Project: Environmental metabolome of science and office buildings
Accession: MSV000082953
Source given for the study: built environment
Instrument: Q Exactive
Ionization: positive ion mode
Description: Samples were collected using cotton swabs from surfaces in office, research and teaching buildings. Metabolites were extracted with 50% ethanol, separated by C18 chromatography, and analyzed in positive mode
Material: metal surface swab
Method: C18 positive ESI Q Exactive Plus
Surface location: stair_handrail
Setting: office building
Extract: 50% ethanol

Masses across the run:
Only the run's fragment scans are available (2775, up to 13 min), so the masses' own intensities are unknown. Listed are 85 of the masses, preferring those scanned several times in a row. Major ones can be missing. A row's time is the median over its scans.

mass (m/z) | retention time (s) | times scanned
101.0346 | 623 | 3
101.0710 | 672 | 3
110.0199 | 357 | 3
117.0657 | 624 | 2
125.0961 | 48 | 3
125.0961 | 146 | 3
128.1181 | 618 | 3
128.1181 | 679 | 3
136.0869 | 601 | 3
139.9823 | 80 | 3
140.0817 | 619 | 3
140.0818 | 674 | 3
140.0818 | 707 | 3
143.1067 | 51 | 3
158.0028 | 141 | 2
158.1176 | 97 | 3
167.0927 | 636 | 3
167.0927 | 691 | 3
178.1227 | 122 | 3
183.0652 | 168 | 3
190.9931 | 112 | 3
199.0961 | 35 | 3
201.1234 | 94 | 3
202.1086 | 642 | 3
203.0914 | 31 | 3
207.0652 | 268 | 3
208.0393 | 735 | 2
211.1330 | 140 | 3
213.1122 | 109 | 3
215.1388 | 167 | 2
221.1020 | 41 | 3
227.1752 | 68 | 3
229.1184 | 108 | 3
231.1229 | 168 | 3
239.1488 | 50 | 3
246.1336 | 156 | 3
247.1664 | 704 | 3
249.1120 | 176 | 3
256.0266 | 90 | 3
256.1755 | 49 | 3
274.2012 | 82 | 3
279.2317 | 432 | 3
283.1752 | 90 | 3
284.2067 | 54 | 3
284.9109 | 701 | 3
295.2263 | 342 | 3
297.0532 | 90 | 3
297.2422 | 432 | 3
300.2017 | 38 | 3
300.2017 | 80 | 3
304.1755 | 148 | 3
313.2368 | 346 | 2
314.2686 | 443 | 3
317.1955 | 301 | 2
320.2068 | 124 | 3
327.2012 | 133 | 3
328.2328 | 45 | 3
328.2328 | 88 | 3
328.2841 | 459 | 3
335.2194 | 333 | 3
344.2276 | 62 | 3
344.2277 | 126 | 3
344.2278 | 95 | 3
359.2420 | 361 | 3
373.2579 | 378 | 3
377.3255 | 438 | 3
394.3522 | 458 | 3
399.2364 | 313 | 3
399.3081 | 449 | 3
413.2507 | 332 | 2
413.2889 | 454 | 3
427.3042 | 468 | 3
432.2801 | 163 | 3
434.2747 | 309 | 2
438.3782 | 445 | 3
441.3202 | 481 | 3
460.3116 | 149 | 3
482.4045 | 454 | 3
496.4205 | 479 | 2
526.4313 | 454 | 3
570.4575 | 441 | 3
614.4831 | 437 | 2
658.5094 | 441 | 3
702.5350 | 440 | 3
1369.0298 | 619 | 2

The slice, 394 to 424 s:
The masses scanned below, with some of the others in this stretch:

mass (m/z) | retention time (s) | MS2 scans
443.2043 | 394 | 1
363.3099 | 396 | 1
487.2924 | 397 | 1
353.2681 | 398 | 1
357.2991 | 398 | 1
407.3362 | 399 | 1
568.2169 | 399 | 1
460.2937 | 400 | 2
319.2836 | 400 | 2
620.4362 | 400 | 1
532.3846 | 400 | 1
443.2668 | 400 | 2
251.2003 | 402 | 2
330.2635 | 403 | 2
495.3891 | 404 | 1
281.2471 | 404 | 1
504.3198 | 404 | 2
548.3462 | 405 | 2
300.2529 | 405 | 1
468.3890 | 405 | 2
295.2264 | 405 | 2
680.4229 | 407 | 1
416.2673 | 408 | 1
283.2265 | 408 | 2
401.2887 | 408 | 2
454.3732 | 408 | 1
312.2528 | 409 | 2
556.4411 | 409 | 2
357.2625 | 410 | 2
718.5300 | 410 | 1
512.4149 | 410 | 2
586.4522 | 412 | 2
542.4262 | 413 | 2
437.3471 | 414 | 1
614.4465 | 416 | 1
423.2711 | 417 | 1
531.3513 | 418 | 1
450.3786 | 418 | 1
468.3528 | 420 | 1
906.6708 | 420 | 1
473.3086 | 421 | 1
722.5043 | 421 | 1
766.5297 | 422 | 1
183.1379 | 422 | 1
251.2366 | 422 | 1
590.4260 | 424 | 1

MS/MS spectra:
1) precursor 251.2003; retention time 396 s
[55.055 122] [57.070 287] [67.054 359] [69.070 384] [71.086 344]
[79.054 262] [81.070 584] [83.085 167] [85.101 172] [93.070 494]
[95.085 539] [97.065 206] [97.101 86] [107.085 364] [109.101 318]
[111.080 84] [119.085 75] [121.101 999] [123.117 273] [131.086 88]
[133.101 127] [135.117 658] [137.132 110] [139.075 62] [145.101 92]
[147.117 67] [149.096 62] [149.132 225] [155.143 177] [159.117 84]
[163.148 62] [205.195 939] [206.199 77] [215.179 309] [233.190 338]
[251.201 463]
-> Composition C16H27O2+; not identified further.
Peaks:
- 55.055 = C4H7+ loss of C12H20O2
- 57.070 = C4H9+ loss of C12H18O2
- 67.054 = C5H7+ loss of C11H20O2
- 69.070 = C5H9+ loss of C11H18O2
- 71.086 = C5H11+ loss of C11H16O2
- 79.054 = C6H7+ loss of C10H20O2
- 81.070 = C6H9+ loss of C10H18O2
- 83.085 = C6H11+ loss of C10H16O2
- 85.101 = C6H13+ loss of C10H14O2
- 93.070 = C7H9+ loss of C9H18O2
- 95.085 = C7H11+ loss of C9H16O2
- 97.065 = C6H9O+ loss of C10H18O
- 97.101 = C7H13+ loss of C9H14O2
- 107.085 = C8H11+ loss of C8H16O2
- 109.101 = C8H13+ loss of C8H14O2
- 111.080 = C7H11O+ loss of C9H16O
- 119.085 = C9H11+ loss of C7H16O2
- 121.101 = C9H13+ loss of C7H14O2
- 123.117 = C9H15+ loss of C7H12O2
- 131.086 = C10H11+
- 133.101 = C10H13+ loss of C6H14O2
- 135.117 = C10H15+ loss of C6H12O2
- 137.132 = C10H17+ loss of C6H10O2
- 139.075 = C8H11O2+ loss of C8H16
- 147.117 = C11H15+ loss of C5H12O2
- 149.096 = C10H13O+ loss of C6H14O
- 149.132 = C11H17+ loss of C5H10O2
- 155.143 = C10H19O+ loss of C6H8O
- 163.148 = C12H19+ loss of C4H8O2
- 205.195 = C15H25+ loss of CH2O2
- 215.179 = C16H23+ loss of 2 H2O
- 233.190 = C16H25O+ loss of H2O
- 251.201 = C16H27O2+ (precursor)

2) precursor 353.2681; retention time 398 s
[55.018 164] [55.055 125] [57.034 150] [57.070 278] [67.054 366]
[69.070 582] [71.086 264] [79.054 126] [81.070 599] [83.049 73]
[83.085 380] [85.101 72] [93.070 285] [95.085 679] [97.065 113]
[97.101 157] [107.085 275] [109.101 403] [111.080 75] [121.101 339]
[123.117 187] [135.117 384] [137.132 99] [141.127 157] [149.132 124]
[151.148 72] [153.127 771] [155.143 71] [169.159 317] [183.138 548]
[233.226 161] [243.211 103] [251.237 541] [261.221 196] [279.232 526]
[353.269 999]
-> Composition C21H37O4+; not identified further.
Peaks:
- 55.018 = C3H3O+
- 55.055 = C4H7+
- 57.034 = C3H5O+
- 57.070 = C4H9+
- 67.054 = C5H7+
- 69.070 = C5H9+
- 71.086 = C5H11+
- 79.054 = C6H7+
- 81.070 = C6H9+
- 83.049 = C5H7O+
- 83.085 = C6H11+
- 85.101 = C6H13+
- 93.070 = C7H9+
- 95.085 = C7H11+
- 97.065 = C6H9O+
- 97.101 = C7H13+
- 107.085 = C8H11+
- 109.101 = C8H13+
- 111.080 = C7H11O+
- 121.101 = C9H13+
- 123.117 = C9H15+
- 135.117 = C10H15+
- 137.132 = C10H17+
- 141.127 = C9H17O+
- 149.132 = C11H17+
- 151.148 = C11H19+
- 153.127 = C10H17O+
- 155.143 = C10H19O+ loss of C11H18O3
- 169.159 = C11H21O+ loss of C10H16O3
- 183.138 = C11H19O2+ loss of C10H18O2
- 233.226 = C17H29+ loss of C4H8O4
- 243.211 = C18H27+
- 251.237 = C17H31O+ loss of C4H6O3
- 261.221 = C18H29O+ loss of C3H8O3
- 279.232 = C18H31O2+ loss of C3H6O2
- 353.269 = C21H37O4+ (precursor)

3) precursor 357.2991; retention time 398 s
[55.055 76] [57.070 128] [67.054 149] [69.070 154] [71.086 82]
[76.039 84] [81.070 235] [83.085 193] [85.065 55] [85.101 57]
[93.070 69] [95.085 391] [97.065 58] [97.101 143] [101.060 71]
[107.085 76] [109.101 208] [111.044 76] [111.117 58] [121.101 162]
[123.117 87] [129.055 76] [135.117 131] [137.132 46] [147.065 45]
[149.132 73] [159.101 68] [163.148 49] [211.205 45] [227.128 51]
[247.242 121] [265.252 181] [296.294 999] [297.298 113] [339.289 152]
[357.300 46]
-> Composition C21H41O4+; not identified further. Class: Glycerolipids.
Peaks:
- 55.055 = C4H7+
- 57.070 = C4H9+
- 67.054 = C5H7+
- 69.070 = C5H9+
- 71.086 = C5H11+
- 81.070 = C6H9+
- 83.085 = C6H11+
- 85.065 = C5H9O+
- 85.101 = C6H13+
- 93.070 = C7H9+
- 95.085 = C7H11+
- 97.065 = C6H9O+
- 97.101 = C7H13+
- 101.060 = C5H9O2+
- 107.085 = C8H11+
- 109.101 = C8H13+
- 111.044 = C6H7O2+
- 111.117 = C8H15+
- 121.101 = C9H13+
- 123.117 = C9H15+
- 129.055 = C6H9O3+
- 135.117 = C10H15+
- 137.132 = C10H17+
- 147.065 = C6H11O4+
- 149.132 = C11H17+
- 159.101 = C8H15O3+ loss of C13H26O
- 163.148 = C12H19+
- 211.205 = C14H27O+ loss of C7H14O3
- 247.242 = C18H31+
- 265.252 = C18H33O+ loss of C3H8O3
- 339.289 = C21H39O3+ loss of H2O
- 357.300 = C21H41O4+ (precursor)

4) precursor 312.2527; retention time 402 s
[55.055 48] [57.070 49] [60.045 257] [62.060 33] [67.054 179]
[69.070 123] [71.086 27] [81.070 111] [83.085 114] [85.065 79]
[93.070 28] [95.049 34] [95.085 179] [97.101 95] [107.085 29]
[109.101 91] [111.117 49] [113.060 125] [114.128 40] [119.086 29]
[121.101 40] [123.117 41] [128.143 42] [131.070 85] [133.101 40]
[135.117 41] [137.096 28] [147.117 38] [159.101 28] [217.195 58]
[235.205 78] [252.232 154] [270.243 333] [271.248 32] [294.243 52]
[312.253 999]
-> Composition C18H34NO3+; not identified further.
Peaks:
- 55.055 = C4H7+
- 57.070 = C4H9+
- 60.045 = C2H6NO+
- 62.060 = C2H8NO+
- 67.054 = C5H7+
- 69.070 = C5H9+
- 71.086 = C5H11+
- 81.070 = C6H9+
- 83.085 = C6H11+
- 85.065 = C5H9O+
- 93.070 = C7H9+
- 95.049 = C6H7O+
- 95.085 = C7H11+
- 97.101 = C7H13+
- 107.085 = C8H11+
- 109.101 = C8H13+
- 111.117 = C8H15+
- 113.060 = C6H9O2+ loss of C12H25NO
- 114.128 = C7H16N+ loss of C11H18O3
- 119.086 = C9H11+
- 121.101 = C9H13+ loss of C9H21NO3
- 123.117 = C9H15+ loss of C9H19NO3
- 128.143 = C8H18N+ loss of C10H16O3
- 131.070 = C6H11O3+ loss of C12H23N
- 133.101 = C10H13+
- 135.117 = C10H15+ loss of C8H19NO3
- 137.096 = C9H13O+ loss of C9H21NO2
- 147.117 = C11H15+
- 159.101 = C8H15O3+ loss of C10H19N
- 217.195 = C16H25+
- 235.205 = C16H27O+ loss of C2H7NO2
- 252.232 = C16H30NO+ loss of C2H4O2
- 270.243 = C16H32NO2+ loss of C2H2O
- 294.243 = C18H32NO2+ loss of H2O
- 312.253 = C18H34NO3+ (precursor)

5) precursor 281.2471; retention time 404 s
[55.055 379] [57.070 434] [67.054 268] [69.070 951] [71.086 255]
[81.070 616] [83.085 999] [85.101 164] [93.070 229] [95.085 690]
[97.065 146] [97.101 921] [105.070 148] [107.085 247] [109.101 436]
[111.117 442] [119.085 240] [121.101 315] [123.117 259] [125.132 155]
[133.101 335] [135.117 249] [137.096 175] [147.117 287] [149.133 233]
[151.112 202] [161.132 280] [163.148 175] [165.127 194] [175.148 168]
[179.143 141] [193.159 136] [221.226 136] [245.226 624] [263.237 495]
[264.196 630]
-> Lipid FA 18:2 (C18H32O2, [M+H]+), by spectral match. Belongs to fatty acid.
Peaks:
- 57.070 = C4H9+
- 67.054 = C5H7+
- 69.070 = C5H9+
- 71.086 = C5H11+
- 81.070 = C6H9+
- 83.085 = C6H11+ loss of C12H22O2
- 85.101 = C6H13+ loss of C12H20O2
- 93.070 = C7H9+ loss of C11H24O2
- 95.085 = C7H11+ loss of C11H22O2
- 97.065 = C6H9O+ loss of C12H24O
- 97.101 = C7H13+ loss of C11H20O2
- 105.070 = C8H9+
- 107.085 = C8H11+ loss of C10H22O2
- 109.101 = C8H13+ loss of C10H20O2
- 111.117 = C8H15+ loss of C10H18O2
- 119.085 = C9H11+
- 121.101 = C9H13+ loss of C9H20O2
- 123.117 = C9H15+ loss of C9H18O2
- 125.132 = C9H17+ loss of C9H16O2
- 133.101 = C10H13+
- 135.117 = C10H15+ loss of C8H18O2
- 137.096 = C9H13O+ loss of C9H20O
- 147.117 = C11H15+
- 149.133 = C11H17+ loss of C7H16O2
- 151.112 = C10H15O+ loss of C8H18O
- 163.148 = C12H19+ loss of C6H14O2
- 165.127 = C11H17O+ loss of C7H16O
- 179.143 = C12H19O+ loss of C6H14O
- 193.159 = C13H21O+ loss of C5H12O
- 221.226 = C16H29+ loss of C2H4O2
- 245.226 = C18H29+ loss of 2 H2O
- 263.237 = C18H31O+ loss of H2O

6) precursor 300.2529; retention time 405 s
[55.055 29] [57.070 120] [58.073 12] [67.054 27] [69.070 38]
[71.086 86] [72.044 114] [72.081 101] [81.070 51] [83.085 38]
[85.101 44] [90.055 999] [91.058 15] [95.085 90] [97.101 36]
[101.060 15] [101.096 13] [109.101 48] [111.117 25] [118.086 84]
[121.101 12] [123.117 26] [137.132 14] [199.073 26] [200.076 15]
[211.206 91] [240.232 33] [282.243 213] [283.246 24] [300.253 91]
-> Likely formula C17H33NO3 ([M+H]+, ion C17H34NO3+). Class: Carboxylic acids and derivatives.
Peaks:
- 57.070 = C4H9+
- 71.086 = C5H11+
- 72.044 = C3H6NO+
- 72.081 = C4H10N+
- 81.070 = C6H9+
- 85.101 = C6H13+
- 90.055 = C3H8NO2+
- 95.085 = C7H11+
- 109.101 = C8H13+ loss of C9H21NO3
- 118.086 = C5H12NO2+ loss of C12H22O
- 211.206 = C14H27O+ loss of C3H7NO2
- 282.243 = C17H32NO2+ loss of H2O
- 300.253 = C17H34NO3+ (precursor)
Candidates for C17H33NO3 [M+H]+, with the chance of each:
- 3-(tetradecanoylamino)propanoic acid, CCCCCCCCCCCCCC(=O)NCCC(=O)O (0.37)
- other (0.63)

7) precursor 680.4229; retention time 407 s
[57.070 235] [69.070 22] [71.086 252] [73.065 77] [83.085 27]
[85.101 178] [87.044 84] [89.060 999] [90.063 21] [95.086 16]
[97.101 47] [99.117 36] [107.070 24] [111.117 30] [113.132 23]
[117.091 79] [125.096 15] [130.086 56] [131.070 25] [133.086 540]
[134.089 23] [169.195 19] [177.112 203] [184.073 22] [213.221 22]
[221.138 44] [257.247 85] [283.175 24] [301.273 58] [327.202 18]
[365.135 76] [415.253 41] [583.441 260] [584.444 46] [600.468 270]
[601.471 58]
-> [M+NH4]+ of C30H62O13S; a weak lead is CCCCCCCCCCCCOCCOCCOCCOCCOCCOCCOCCOCCOCCOS(=O)(=O)O or something close to it. Class: Organic sulfuric acids and derivatives.
Peaks:
- 57.070 = C4H9+
- 71.086 = C5H11+
- 73.065 = C4H9O+
- 85.101 = C6H13+
- 87.044 = C4H7O2+
- 89.060 = C4H9O2+
- 97.101 = C7H13+
- 117.091 = C6H13O2+
- 133.086 = C6H13O3+
- 177.112 = C8H17O4+
- 221.138 = C10H21O5+
- 257.247 = C16H33O2+
- 301.273 = C18H37O3+
- 415.253 = C18H39O10+
- 583.441 = C30H63O10+ loss of H3NO3S

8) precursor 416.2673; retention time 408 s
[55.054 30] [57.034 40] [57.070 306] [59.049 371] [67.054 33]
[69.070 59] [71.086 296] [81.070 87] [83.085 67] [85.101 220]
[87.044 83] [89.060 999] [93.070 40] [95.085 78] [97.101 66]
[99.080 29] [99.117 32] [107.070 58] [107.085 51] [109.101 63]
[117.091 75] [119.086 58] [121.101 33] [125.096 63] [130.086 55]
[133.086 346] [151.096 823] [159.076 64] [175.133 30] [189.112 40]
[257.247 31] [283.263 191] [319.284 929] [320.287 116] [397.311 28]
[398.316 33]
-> [M+NH4]+ of C18H38O7S; a weak lead is 2-[2-(2-dodecoxyethoxy)ethoxy]ethyl hydrogen sulfate, CCCCCCCCCCCCOCCOCCOCCOS(=O)(=O)O or something close to it. Class: Organic sulfuric acids and derivatives.
Peaks:
- 57.034 = C3H5O+
- 57.070 = C4H9+
- 59.049 = C3H7O+
- 69.070 = C5H9+
- 71.086 = C5H11+
- 81.070 = C6H9+
- 83.085 = C6H11+
- 85.101 = C6H13+
- 87.044 = C4H7O2+
- 89.060 = C4H9O2+
- 95.085 = C7H11+
- 97.101 = C7H13+
- 107.070 = C4H11O3+
- 107.085 = C8H11+
- 109.101 = C8H13+
- 117.091 = C6H13O2+
- 119.086 = C9H11+
- 125.096 = C8H13O+
- 133.086 = C6H13O3+
- 151.096 = C6H15O4+
- 319.284 = C18H39O4+ loss of H3NO3S

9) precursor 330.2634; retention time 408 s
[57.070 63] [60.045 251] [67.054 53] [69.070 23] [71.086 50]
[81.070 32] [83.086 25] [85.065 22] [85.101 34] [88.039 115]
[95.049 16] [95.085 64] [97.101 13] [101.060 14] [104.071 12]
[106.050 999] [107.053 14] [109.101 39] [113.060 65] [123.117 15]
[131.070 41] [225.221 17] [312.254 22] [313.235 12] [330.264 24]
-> Likely formula C18H35NO4 ([M+H]+, ion C18H36NO4+). Class: Carboxylic acids and derivatives.
Peaks:
- 57.070 = C4H9+
- 60.045 = C2H6NO+
- 67.054 = C5H7+
- 71.086 = C5H11+
- 88.039 = C3H6NO2+
- 95.085 = C7H11+
- 106.050 = C3H8NO3+
- 113.060 = C6H9O2+
- 131.070 = C6H11O3+ loss of C12H25NO
- 330.264 = C18H36NO4+ (precursor)

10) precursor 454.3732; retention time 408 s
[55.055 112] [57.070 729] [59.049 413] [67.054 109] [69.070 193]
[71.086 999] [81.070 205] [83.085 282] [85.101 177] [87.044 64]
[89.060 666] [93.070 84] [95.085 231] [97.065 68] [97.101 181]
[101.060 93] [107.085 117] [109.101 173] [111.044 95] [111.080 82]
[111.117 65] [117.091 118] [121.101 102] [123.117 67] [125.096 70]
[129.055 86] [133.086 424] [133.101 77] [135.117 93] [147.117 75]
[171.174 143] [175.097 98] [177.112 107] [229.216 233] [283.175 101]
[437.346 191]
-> Likely formula C23H48O7 ([M+NH4]+, ion C23H52NO7+). Class: Organooxygen compounds.
Peaks:
- 55.055 = C4H7+
- 57.070 = C4H9+
- 59.049 = C3H7O+
- 67.054 = C5H7+
- 69.070 = C5H9+
- 71.086 = C5H11+
- 81.070 = C6H9+
- 83.085 = C6H11+
- 85.101 = C6H13+
- 87.044 = C4H7O2+
- 89.060 = C4H9O2+
- 93.070 = C7H9+
- 95.085 = C7H11+
- 97.065 = C6H9O+
- 97.101 = C7H13+
- 101.060 = C5H9O2+
- 107.085 = C8H11+
- 109.101 = C8H13+
- 111.044 = C6H7O2+
- 111.080 = C7H11O+
- 111.117 = C8H15+
- 117.091 = C6H13O2+
- 121.101 = C9H13+
- 123.117 = C9H15+
- 125.096 = C8H13O+
- 129.055 = C6H9O3+
- 133.086 = C6H13O3+
- 133.101 = C10H13+
- 135.117 = C10H15+
- 147.117 = C11H15+
- 171.174 = C11H23O+
- 175.097 = C8H15O4+
- 177.112 = C8H17O4+
- 229.216 = C14H29O2+
- 283.175 = C12H27O7+ loss of C11H25N
- 437.346 = C23H49O7+ loss of NH3
Candidates for C23H48O7 [M+NH4]+, with the chance of each:
- CCCCCCCCOCC(C)OCC(C)OCC(C)OCCOCCOCCO (in silico) (0.18)
- other (0.82)

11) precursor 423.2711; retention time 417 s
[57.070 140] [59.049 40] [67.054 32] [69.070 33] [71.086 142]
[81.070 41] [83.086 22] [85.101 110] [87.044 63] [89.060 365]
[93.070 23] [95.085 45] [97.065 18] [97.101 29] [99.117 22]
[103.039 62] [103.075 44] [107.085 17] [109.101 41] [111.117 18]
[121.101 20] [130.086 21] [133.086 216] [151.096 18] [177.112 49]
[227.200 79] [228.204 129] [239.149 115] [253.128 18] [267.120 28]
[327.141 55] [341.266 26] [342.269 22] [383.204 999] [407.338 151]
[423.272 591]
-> Likely formula C22H40O6 ([M+Na]+, ion C22H40NaO6+).

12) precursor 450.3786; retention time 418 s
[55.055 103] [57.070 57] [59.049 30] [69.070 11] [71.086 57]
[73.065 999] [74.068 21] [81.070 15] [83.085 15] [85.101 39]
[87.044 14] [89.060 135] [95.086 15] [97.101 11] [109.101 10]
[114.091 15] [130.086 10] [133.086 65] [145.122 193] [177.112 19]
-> Ion formula probably C24H52NO6+. This ion alone may not settle the call.
Peaks:
- 55.055 = C4H7+
- 57.070 = C4H9+
- 71.086 = C5H11+
- 73.065 = C4H9O+
- 145.122 = C8H17O2+

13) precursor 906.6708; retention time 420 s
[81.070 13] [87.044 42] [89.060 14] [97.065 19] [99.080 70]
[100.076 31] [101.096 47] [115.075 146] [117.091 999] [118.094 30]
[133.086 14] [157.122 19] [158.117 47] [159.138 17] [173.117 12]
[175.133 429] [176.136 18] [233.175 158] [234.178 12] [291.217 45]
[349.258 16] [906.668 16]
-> [M+NH4]+ of C45H92O16, probably CC(O)COC(C)COC(C)COC(C)COC(C)COC(C)COC(C)COC(C)COC(C)COC(C)COC(C)COC(C)COC(C)COC(C)COC(C)CO. Class: Organooxygen compounds.
Peaks:
- 87.044 = C4H7O2+
- 99.080 = C6H11O+
- 101.096 = C6H13O+
- 115.075 = C6H11O2+
- 117.091 = C6H13O2+
- 158.117 = C8H16NO2+
- 175.133 = C9H19O3+
- 233.175 = C12H25O4+
- 291.217 = C15H31O5+
- 906.668 = C45H96NO16+ (precursor)
Candidates for C45H92O16 [M+NH4]+, with the chance of each:
- CC(O)COC(C)COC(C)COC(C)COC(C)COC(C)COC(C)COC(C)COC(C)COC(C)COC(C)COC(C)COC(C)COC(C)COC(C)CO (0.77)
- other (0.23)

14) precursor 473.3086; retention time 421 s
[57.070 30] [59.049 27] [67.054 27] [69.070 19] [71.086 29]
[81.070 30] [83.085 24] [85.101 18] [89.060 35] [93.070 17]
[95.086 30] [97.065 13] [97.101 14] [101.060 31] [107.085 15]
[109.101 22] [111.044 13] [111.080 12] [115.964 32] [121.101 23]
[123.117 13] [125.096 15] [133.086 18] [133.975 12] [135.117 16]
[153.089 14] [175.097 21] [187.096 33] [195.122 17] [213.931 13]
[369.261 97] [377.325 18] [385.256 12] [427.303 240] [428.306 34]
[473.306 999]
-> Ion formula probably C23H46NaO8+. This ion alone may not settle the call.
Peaks:
- 57.070 = C4H9+
- 59.049 = C3H7O+
- 67.054 = C5H7+
- 69.070 = C5H9+
- 71.086 = C5H11+
- 81.070 = C6H9+
- 83.085 = C6H11+
- 85.101 = C6H13+
- 89.060 = C4H9O2+
- 93.070 = C7H9+
- 95.086 = C7H11+
- 97.065 = C6H9O+
- 97.101 = C7H13+
- 101.060 = C5H9O2+
- 107.085 = C8H11+
- 109.101 = C8H13+
- 111.044 = C6H7O2+
- 111.080 = C7H11O+
- 121.101 = C9H13+
- 123.117 = C9H15+
- 125.096 = C8H13O+
- 133.086 = C6H13O3+
- 135.117 = C10H15+
- 153.089 = C7H14NaO2+
- 175.097 = C8H15O4+
- 187.096 = C9H15O4+
- 195.122 = C8H19O5+
- 369.261 = C19H38NaO5+ loss of C4H8O3
- 377.325 = C21H45O5+ loss of C2HNaO3
- 385.256 = C19H38NaO6+ loss of C4H8O2
- 427.303 = C22H44NaO6+ loss of CH2O2
- 473.306 = C23H46NaO8+ (precursor)

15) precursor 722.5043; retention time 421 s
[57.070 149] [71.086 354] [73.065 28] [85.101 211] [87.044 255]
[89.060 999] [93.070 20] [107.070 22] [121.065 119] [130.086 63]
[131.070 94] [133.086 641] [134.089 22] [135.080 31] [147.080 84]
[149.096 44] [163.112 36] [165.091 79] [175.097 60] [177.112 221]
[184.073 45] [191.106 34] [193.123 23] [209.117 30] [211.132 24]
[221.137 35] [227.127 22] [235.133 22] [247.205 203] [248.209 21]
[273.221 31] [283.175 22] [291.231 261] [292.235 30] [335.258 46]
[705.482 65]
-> [M+NH4]+ of C37H68O12; a weak lead is CCCCCCCCCc1ccc(OCCOCCOCCOCCOCCOCCOCCOCCOCCOCCOCCO)cc1 or something close to it. Class: Phenol ethers.
Peaks:
- 57.070 = C4H9+
- 71.086 = C5H11+
- 85.101 = C6H13+
- 87.044 = C4H7O2+
- 89.060 = C4H9O2+
- 121.065 = C8H9O+
- 131.070 = C6H11O3+
- 133.086 = C6H13O3+
- 147.080 = C10H11O+
- 149.096 = C10H13O+
- 165.091 = C10H13O2+
- 175.097 = C8H15O4+
- 177.112 = C8H17O4+
- 247.205 = C17H27O+
- 291.231 = C19H31O2+
- 335.258 = C21H35O3+
Candidates for C37H68O12 [M+NH4]+, with the chance of each:
- CCCCCCCCCc1ccc(OCCOCCOCCOCCOCCOCCOCCOCCOCCOCCOCCO)cc1 (0.37)
- CCCCCCC(C)(C)c1ccc(OCCOCCOCCOCCOCCOCCOCCOCCOCCOCCOCCO)cc1 (0.11)
- CCC(C)CCC(CC)c1ccc(OCCOCCOCCOCCOCCOCCOCCOCCOCCOCCOCCO)cc1 (0.06)
- other (0.46)

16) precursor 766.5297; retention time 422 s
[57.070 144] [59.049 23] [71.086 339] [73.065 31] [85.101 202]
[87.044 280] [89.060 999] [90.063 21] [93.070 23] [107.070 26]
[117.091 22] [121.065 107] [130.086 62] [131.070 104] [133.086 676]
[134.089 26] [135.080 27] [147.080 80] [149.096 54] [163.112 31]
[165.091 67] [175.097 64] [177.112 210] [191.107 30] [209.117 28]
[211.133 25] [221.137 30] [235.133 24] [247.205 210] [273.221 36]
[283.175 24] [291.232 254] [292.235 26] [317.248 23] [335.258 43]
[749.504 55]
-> [M+NH4]+ of C39H72O13; a weak lead is CCCCCCCCCc1ccc(OCCOCCOCCOCCOCCOCCOCCOCCOCCOCCOCCOCCO)cc1 or something close to it.
Peaks:
- 57.070 = C4H9+
- 71.086 = C5H11+
- 85.101 = C6H13+
- 87.044 = C4H7O2+
- 89.060 = C4H9O2+
- 121.065 = C8H9O+
- 131.070 = C6H11O3+
- 133.086 = C6H13O3+
- 147.080 = C10H11O+
- 149.096 = C10H13O+
- 165.091 = C10H13O2+
- 175.097 = C8H15O4+
- 177.112 = C8H17O4+
- 247.205 = C17H27O+
- 291.232 = C19H31O2+
- 335.258 = C21H35O3+
- 749.504 = C39H73O13+ loss of NH3
Candidates for C39H72O13 [M+NH4]+, with the chance of each:
- CCCCCCCCCc1ccc(OCCOCCOCCOCCOCCOCCOCCOCCOCCOCCOCCOCCO)cc1 (0.33)
- CCCCCCC(C)(C)c1ccc(OCCOCCOCCOCCOCCOCCOCCOCCOCCOCCOCCOCCO)cc1 (0.04)
- other (0.63)

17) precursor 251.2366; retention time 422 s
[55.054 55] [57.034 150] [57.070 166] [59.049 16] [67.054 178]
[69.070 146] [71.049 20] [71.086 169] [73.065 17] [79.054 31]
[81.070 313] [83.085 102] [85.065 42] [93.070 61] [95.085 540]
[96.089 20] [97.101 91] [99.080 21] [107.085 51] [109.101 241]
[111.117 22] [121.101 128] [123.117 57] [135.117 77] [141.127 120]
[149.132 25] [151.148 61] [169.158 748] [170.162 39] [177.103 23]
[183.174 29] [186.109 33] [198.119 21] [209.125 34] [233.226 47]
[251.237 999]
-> Composition C17H31O+; not identified further. Class: Organooxygen compounds.
Peaks:
- 55.054 = C4H7+ loss of C13H24O
- 57.034 = C3H5O+ loss of C14H26
- 57.070 = C4H9+ loss of C13H22O
- 67.054 = C5H7+ loss of C12H24O
- 69.070 = C5H9+ loss of C12H22O
- 71.086 = C5H11+ loss of C12H20O
- 79.054 = C6H7+ loss of C11H24O
- 81.070 = C6H9+ loss of C11H22O
- 83.085 = C6H11+ loss of C11H20O
- 85.065 = C5H9O+ loss of C12H22
- 93.070 = C7H9+ loss of C10H22O
- 95.085 = C7H11+ loss of C10H20O
- 97.101 = C7H13+ loss of C10H18O
- 107.085 = C8H11+ loss of C9H20O
- 109.101 = C8H13+ loss of C9H18O
- 121.101 = C9H13+ loss of C8H18O
- 123.117 = C9H15+ loss of C8H16O
- 135.117 = C10H15+ loss of C7H16O
- 141.127 = C9H17O+ loss of C8H14
- 151.148 = C11H19+ loss of C6H12O
- 169.158 = C11H21O+ loss of C6H10
- 233.226 = C17H29+ loss of H2O
- 251.237 = C17H31O+ (precursor)

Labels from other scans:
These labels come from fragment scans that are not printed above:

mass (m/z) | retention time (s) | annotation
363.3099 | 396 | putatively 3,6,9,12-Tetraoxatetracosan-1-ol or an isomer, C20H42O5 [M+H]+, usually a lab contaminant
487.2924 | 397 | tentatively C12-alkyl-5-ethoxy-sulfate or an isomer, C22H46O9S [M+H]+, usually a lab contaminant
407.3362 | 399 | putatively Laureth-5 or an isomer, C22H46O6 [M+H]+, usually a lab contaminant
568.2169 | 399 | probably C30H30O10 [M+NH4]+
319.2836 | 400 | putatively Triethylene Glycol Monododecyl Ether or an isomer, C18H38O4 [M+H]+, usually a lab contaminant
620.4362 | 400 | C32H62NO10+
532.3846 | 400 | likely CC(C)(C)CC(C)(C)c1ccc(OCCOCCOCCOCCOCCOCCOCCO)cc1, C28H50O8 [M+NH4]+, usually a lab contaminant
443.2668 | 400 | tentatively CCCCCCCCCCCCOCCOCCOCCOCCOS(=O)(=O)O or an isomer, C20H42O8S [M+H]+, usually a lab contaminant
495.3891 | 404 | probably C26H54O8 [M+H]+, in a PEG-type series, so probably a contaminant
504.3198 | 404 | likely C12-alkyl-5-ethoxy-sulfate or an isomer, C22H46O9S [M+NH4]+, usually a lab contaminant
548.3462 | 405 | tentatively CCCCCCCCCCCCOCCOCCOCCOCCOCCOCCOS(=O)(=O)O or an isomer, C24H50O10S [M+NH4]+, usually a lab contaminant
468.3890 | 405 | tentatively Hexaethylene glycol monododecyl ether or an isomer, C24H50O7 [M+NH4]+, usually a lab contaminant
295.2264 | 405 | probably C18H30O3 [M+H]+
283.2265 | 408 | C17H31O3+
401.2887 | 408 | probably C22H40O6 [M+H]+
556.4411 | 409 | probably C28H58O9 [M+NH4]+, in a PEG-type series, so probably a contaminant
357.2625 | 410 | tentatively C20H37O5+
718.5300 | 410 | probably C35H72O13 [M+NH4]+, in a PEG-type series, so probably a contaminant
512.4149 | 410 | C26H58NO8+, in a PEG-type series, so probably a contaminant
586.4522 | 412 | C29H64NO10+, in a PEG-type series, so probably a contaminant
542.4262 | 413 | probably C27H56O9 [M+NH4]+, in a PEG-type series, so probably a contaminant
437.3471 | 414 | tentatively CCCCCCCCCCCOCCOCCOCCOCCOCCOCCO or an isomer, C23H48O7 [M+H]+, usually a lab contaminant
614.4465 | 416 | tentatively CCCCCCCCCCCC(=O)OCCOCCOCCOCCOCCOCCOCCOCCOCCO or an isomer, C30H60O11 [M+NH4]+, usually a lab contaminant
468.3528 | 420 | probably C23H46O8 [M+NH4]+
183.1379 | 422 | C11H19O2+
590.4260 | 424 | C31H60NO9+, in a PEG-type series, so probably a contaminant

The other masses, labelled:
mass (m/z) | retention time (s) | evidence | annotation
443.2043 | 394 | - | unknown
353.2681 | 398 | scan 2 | C21H37O4+
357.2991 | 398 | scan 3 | C21H41O4+
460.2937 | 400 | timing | probably [M+NH4]+ of the molecule that gives 443.2668 (tentatively CCCCCCCCCCCCOCCOCCOCCOCCOS(=O)(=O)O or an isomer), usually a lab contaminant
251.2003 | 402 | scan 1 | C16H27O2+
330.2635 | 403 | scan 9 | probably C18H35NO4 [M+H]+
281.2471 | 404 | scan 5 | putatively FA 18:2, C18H32O2 [M+H]+
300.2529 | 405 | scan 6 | probably C17H33NO3 [M+H]+
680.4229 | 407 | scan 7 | tentatively CCCCCCCCCCCCOCCOCCOCCOCCOCCOCCOCCOCCOCCOS(=O)(=O)O or an isomer, C30H62O13S [M+NH4]+, usually a lab contaminant
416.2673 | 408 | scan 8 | tentatively 2-[2-(2-dodecoxyethoxy)ethoxy]ethyl hydrogen sulfate or an isomer, C18H38O7S [M+NH4]+, usually a lab contaminant
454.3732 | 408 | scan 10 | probably C23H48O7 [M+NH4]+, in a PEG-type series, so probably a contaminant
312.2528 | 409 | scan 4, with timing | probably [M+NH4]+ of the molecule that gives 295.2264 (C18H30O3)
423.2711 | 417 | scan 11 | probably C22H40O6 [M+Na]+
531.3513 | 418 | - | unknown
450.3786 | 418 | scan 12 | tentatively C24H52NO6+
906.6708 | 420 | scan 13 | likely CC(O)COC(C)COC(C)COC(C)COC(C)COC(C)COC(C)COC(C)COC(C)COC(C)COC(C)COC(C)COC(C)COC(C)COC(C)CO, C45H92O16 [M+NH4]+, usually a lab contaminant
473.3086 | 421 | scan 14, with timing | probably [M+Na]+ of the molecule that gives 468.3528 (C23H46O8)
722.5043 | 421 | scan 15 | tentatively CCCCCCCCCc1ccc(OCCOCCOCCOCCOCCOCCOCCOCCOCCOCCOCCO)cc1 or an isomer, C37H68O12 [M+NH4]+, usually a lab contaminant
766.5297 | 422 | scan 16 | tentatively CCCCCCCCCc1ccc(OCCOCCOCCOCCOCCOCCOCCOCCOCCOCCOCCOCCO)cc1 or an isomer, C39H72O13 [M+NH4]+, usually a lab contaminant
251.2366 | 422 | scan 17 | C17H31O+

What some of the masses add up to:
- At 400 s, 2 masses probably come from one molecule, tentatively CCCCCCCCCCCCOCCOCCOCCOCCOS(=O)(=O)O or an isomer (C20H42O8S), usually a lab contaminant: 443.2668 [M+H]+ and 460.2937 [M+NH4]+.
- At 405 s, 2 masses probably come from one molecule, C18H30O3: 295.2264 [M+H]+ and 312.2528 [M+NH4]+.
- At 420 s, 2 masses probably come from one molecule, C23H46O8: 468.3528 [M+NH4]+ and 473.3086 [M+Na]+.